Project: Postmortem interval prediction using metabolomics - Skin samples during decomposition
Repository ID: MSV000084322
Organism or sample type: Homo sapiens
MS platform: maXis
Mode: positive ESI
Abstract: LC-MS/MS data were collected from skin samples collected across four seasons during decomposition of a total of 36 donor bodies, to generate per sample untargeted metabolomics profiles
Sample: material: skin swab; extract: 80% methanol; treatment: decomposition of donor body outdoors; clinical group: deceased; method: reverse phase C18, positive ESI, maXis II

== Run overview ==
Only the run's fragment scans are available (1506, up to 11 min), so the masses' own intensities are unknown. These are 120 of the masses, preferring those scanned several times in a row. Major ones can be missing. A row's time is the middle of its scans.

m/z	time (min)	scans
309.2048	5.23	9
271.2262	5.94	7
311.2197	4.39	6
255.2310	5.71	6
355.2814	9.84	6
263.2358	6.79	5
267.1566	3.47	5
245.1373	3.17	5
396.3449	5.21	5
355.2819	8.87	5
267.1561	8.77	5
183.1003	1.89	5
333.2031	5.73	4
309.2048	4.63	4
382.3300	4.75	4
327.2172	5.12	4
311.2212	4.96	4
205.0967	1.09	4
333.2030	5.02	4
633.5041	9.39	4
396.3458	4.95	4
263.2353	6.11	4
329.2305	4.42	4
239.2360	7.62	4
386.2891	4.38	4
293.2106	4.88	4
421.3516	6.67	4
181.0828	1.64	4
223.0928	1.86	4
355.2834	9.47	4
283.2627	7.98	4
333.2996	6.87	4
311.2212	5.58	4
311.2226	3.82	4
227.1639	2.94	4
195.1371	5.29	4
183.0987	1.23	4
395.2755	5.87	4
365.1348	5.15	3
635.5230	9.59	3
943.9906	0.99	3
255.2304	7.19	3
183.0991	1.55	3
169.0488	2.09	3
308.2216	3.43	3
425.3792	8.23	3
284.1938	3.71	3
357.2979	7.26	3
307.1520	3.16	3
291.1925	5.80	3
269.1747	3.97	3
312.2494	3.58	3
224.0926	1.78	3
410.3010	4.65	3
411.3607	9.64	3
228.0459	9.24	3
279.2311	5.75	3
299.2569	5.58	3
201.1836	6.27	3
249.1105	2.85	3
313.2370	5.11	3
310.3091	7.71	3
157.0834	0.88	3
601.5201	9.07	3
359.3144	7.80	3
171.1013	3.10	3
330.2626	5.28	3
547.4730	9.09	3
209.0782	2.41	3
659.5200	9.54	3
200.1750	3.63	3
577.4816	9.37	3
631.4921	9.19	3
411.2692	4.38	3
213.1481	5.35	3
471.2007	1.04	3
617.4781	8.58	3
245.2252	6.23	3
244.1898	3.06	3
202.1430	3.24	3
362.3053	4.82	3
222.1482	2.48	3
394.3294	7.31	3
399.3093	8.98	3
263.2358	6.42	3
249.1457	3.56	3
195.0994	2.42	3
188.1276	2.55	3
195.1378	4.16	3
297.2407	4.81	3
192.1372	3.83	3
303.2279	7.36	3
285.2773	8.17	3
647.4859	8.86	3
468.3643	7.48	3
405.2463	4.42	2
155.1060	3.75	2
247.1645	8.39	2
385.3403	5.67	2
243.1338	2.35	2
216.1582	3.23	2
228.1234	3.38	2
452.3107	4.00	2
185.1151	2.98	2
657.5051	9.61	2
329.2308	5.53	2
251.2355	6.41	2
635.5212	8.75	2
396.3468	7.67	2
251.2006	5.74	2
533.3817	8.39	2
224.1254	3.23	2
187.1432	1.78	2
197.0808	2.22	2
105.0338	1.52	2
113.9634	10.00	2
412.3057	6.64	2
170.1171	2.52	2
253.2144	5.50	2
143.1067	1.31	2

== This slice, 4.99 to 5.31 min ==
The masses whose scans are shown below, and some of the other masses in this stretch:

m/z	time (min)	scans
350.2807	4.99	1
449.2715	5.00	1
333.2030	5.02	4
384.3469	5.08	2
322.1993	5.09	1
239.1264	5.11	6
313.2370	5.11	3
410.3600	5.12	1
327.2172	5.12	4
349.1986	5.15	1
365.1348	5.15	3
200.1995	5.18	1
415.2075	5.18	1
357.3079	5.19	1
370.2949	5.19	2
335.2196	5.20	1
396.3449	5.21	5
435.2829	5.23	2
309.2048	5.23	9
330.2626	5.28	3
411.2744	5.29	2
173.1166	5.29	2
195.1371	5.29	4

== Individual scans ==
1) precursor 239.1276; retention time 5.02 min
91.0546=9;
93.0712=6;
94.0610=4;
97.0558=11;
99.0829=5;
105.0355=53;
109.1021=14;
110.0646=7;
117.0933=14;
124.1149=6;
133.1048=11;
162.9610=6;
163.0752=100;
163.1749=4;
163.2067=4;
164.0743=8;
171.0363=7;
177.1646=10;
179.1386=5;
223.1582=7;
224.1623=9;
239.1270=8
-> C13H19O4+; most likely C13H18O4 as [M+H]+. No structure assigned. Class: Benzene and substituted derivatives. A better scan would help confirm this.
Ranked candidates for C13H18O4 [M+H]+:
- 1-(2-hydroxypropoxy)propan-2-yl benzoate, CC(O)COCC(C)OC(=O)c1ccccc1: 0.17
- 1-(1-hydroxypropan-2-yloxy)propan-2-yl benzoate, CC(CO)OCC(C)OC(=O)c1ccccc1: 0.08
- 2-(2-hydroxypropoxy)propyl benzoate, CC(O)COC(C)COC(=O)c1ccccc1: 0.08
- 3-(3-hydroxypropoxy)propyl benzoate, O=C(OCCCOCCCO)c1ccccc1: 0.05
- 2-(1-hydroxypropan-2-yloxy)propyl benzoate, CC(CO)OC(C)COC(=O)c1ccccc1: 0.04
- other: 0.58
Assigned peaks:
- 91.0546 C7H7+ (C6H12O4 lost)
- 93.0712 C7H9+ (C6H10O4 lost)
- 109.1021 C8H13+ (C5H6O4 lost)
- 163.0752 C10H11O2+ (C3H8O2 lost)
- 239.1270 precursor

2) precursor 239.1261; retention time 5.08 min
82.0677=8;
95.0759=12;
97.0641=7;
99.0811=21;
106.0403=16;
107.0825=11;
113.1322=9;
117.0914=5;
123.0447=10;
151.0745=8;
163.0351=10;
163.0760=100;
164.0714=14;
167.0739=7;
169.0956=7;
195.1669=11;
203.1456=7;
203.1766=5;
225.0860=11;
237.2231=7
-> C13H19O4+; most likely C13H18O4 as [M+H]+. No structure assigned. Class: Benzene and substituted derivatives. A better scan would help confirm this.
Assigned peaks:
- 97.0641 C6H9O+ (C7H10O3 lost)
- 99.0811 C6H11O+ (C7H8O3 lost)
- 117.0914 C6H13O2+ (C7H6O2 lost)
- 123.0447 C7H7O2+ (C6H12O2 lost)
- 151.0745 C9H11O2+ (C4H8O2 lost)
- 163.0760 C10H11O2+ (C3H8O2 lost)

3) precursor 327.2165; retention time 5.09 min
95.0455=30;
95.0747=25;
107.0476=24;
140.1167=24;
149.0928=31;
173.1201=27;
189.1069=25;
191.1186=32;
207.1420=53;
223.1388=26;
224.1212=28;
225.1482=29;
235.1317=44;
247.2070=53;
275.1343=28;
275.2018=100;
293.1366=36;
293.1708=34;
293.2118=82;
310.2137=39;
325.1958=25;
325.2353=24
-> Tentative composition C18H31O5+. Some main peaks are unassigned, so the spectrum may be mixed.

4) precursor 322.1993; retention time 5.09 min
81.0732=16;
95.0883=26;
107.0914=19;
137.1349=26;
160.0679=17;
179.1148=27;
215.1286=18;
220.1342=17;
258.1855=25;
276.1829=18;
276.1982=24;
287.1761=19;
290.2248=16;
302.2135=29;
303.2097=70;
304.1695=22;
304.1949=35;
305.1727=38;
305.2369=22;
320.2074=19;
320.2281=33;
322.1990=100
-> Tentative composition C18H28NO4+. A better scan would help confirm this. Some main peaks are unassigned, so the spectrum may be mixed.

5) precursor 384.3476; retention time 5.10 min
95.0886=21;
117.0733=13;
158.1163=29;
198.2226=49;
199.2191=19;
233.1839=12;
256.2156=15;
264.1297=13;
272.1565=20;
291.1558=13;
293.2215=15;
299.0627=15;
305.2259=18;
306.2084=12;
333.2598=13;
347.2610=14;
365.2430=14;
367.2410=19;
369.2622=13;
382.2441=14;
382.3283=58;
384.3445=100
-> Ion formula C23H46NO3+; adduct and structure open. A better scan would help confirm this.

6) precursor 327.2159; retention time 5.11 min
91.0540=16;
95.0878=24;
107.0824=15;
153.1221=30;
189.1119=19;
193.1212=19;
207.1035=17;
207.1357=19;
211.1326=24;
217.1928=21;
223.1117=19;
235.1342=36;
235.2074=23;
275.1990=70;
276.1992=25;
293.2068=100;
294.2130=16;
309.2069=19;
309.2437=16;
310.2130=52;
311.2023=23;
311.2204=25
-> Ion formula C18H31O5+; adduct and structure open. A better scan would help confirm this. Some main peaks are unassigned, so the spectrum may be mixed.

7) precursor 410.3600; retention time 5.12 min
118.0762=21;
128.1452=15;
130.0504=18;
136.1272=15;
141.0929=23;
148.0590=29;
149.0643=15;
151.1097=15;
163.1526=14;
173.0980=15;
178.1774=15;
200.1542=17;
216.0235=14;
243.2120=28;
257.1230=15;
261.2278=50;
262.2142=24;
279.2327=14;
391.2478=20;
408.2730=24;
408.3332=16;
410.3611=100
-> Low-mass fragments fit 141.0929 C8H13O2+, 128.1452 C8H18N+.

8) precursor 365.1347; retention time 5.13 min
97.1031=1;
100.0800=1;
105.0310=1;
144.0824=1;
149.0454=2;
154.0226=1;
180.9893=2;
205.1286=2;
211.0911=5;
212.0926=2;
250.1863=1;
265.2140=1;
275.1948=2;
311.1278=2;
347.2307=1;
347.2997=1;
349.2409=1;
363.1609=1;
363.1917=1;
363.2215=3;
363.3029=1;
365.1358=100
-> Ion formula C20H22NaO5+; adduct and structure open. Another ion of the same compound would help confirm this.

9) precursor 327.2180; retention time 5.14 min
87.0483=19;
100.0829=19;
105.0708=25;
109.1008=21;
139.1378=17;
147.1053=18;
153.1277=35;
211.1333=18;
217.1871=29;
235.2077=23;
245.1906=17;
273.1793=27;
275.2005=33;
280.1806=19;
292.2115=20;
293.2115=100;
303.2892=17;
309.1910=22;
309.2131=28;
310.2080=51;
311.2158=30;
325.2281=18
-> Ion formula C18H31O5+; adduct and structure open. A better scan would help confirm this. Some main peaks are unassigned, so the spectrum may be mixed.

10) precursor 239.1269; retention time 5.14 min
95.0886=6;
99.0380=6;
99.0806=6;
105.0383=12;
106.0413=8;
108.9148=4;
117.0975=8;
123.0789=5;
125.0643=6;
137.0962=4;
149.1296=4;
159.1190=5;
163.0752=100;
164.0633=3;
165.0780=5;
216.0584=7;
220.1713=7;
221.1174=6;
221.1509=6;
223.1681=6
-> C13H19O4+; most likely C13H18O4 as [M+H]+. No structure assigned. Class: Benzene and substituted derivatives. A better scan would help confirm this.
Assigned peaks:
- 99.0806 C6H11O+ (C7H8O3 lost)
- 123.0789 C8H11O+ (C5H8O3 lost)
- 137.0962 C9H13O+ (C4H6O3 lost)
- 163.0752 C10H11O2+ (C3H8O2 lost)
- 221.1174 C13H17O3+ (H2O lost)

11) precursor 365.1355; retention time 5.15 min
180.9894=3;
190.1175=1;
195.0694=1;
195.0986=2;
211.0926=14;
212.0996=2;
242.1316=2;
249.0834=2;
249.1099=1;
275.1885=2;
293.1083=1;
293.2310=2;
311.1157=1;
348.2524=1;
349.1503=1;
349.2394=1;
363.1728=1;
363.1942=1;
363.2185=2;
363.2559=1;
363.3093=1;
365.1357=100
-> [M+Na]+ of C20H22O5; a weak lead is Di(propylene glycol) dibenzoate, CC(COCC(C)OC(=O)c1ccccc1)OC(=O)c1ccccc1 or something close to it. Another ion of the same compound would help confirm this.
Assigned peaks:
- 195.0986 C9H16NaO3+ (C11H6O2 lost)
- 211.0926 C9H16NaO4+ (C11H6O lost)
- 365.1357 precursor

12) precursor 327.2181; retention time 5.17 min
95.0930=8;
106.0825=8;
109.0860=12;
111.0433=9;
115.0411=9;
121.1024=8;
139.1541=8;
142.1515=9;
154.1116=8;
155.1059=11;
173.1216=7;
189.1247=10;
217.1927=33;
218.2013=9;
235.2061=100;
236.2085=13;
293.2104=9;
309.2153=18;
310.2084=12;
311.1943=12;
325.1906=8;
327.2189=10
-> Ion formula C18H31O5+; adduct and structure open. A better scan would help confirm this.
Assigned peaks:
- 111.0433 C6H7O2+
- 121.1024 C9H13+
- 155.1059 C9H15O2+ (C9H16O3 lost)
- 235.2061 C16H27O+ (C2H4O4 lost)
- 327.2189 precursor

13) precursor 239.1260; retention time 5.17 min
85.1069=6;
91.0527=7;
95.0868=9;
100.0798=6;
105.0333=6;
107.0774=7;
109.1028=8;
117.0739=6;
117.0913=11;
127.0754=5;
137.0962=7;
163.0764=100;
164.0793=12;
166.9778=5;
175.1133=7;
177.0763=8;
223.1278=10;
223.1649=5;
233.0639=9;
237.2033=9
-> C13H19O4+; most likely C13H18O4 as [M+H]+. No structure assigned. Class: Benzene and substituted derivatives. A better scan would help confirm this.
Assigned peaks:
- 91.0527 C7H7+ (C6H12O4 lost)
- 95.0868 C7H11+ (C6H8O4 lost)
- 105.0333 C7H5O+ (C6H14O3 lost)
- 109.1028 C8H13+ (C5H6O4 lost)
- 117.0913 C6H13O2+ (C7H6O2 lost)
- 127.0754 C7H11O2+ (C6H8O2 lost)
- 137.0962 C9H13O+ (C4H6O3 lost)
- 163.0764 C10H11O2+ (C3H8O2 lost)
- 175.1133 C12H15O+ (CH2O2 + H2O lost)

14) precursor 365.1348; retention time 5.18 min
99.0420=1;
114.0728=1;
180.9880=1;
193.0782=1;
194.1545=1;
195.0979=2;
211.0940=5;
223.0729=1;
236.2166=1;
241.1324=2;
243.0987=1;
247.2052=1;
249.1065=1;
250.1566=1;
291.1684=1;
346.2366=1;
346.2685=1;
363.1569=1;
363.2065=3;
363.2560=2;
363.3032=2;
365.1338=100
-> Tentative composition C20H22NaO5+. Another ion of the same compound would help confirm this.

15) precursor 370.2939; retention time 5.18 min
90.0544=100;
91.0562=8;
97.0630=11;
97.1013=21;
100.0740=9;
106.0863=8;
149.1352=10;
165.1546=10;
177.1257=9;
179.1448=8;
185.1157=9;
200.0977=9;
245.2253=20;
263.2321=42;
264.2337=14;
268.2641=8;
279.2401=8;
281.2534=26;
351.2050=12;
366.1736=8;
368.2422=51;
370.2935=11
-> Tentative composition C21H40NO4+.

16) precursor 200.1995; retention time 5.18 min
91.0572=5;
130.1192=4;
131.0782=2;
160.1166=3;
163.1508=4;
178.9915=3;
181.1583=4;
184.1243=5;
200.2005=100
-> Tentative composition C12H26NO+. A better scan would help confirm this.

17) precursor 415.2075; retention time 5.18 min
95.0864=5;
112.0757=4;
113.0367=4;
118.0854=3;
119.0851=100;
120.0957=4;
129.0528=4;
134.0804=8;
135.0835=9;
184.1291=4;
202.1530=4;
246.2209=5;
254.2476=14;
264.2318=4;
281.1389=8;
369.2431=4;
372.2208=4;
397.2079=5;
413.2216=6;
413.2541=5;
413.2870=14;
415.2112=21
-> Tentative composition C24H31O6+. A better scan would help confirm this.
Assigned peaks:
- 95.0864 C7H11+
- 119.0851 C9H11+
- 281.1389 C15H21O5+ (C9H10O lost)
- 415.2112 precursor

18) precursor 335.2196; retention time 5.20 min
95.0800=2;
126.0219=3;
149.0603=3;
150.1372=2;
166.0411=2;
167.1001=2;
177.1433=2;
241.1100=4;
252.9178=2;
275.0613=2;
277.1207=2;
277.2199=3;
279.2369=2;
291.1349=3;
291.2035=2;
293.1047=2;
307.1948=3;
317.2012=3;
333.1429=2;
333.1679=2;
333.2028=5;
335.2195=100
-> Tentative composition C18H32NaO4+. Another ion of the same compound would help confirm this.

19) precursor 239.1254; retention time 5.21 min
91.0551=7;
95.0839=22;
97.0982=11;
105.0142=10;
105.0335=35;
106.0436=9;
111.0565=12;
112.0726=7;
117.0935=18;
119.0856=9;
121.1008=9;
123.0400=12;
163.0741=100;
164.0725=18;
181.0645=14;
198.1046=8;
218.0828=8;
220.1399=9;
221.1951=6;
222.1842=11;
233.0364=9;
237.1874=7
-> C13H19O4+; most likely C13H18O4 as [M+H]+. No structure assigned. Class: Benzene and substituted derivatives. A better scan would help confirm this.
Assigned peaks:
- 91.0551 C7H7+ (C6H12O4 lost)
- 95.0839 C7H11+ (C6H8O4 lost)
- 105.0335 C7H5O+ (C6H14O3 lost)
- 119.0856 C9H11+ (C4H8O4 lost)
- 121.1008 C9H13+ (C4H6O4 lost)
- 163.0741 C10H11O2+ (C3H8O2 lost)

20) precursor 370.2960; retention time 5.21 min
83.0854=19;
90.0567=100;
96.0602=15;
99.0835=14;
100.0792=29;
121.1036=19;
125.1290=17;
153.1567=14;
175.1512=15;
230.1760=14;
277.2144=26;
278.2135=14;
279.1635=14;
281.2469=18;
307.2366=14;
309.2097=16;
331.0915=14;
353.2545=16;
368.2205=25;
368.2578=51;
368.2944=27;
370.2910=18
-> Tentative composition C21H40NO4+. A better scan would help confirm this. Some main peaks are unassigned, so the spectrum may be mixed.

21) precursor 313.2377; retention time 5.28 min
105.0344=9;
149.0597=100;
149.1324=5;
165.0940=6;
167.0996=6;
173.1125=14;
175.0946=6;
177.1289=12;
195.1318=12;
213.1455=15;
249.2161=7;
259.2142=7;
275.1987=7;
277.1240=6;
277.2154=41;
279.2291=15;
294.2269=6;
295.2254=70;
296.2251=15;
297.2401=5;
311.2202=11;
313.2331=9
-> Tentative composition C18H33O4+.
Assigned peaks:
- 105.0344 C7H5O+
- 149.0597 C9H9O2+
- 149.1324 C11H17+ (C7H16O4 lost)
- 277.2154 C18H29O2+ (2 H2O lost)
- 295.2254 C18H31O3+ (H2O lost)

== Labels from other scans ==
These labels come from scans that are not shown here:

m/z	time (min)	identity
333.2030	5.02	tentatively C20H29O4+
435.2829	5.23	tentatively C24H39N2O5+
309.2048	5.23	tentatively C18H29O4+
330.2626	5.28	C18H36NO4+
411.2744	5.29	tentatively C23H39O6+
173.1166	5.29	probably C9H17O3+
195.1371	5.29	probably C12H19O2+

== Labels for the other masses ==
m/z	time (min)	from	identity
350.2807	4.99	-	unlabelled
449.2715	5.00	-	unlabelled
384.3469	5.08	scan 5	probably C23H46NO3+
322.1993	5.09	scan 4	tentatively C18H28NO4+ (the spectrum may be mixed)
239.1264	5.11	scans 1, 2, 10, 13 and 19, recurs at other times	probably C13H18O4 [M+H]+ (perhaps background, or a peak's tail)
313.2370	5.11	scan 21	tentatively C18H33O4+
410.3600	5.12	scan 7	unlabelled
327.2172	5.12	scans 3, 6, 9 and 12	tentatively C18H31O5+ (the spectrum may be mixed)
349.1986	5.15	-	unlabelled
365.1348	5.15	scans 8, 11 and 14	tentatively Di(propylene glycol) dibenzoate or an isomer, C20H22O5 [M+Na]+, usually a lab contaminant
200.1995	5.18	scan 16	tentatively C12H26NO+
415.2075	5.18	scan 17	tentatively C24H31O6+
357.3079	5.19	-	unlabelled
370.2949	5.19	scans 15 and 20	tentatively C21H40NO4+
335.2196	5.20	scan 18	tentatively C18H32NaO4+
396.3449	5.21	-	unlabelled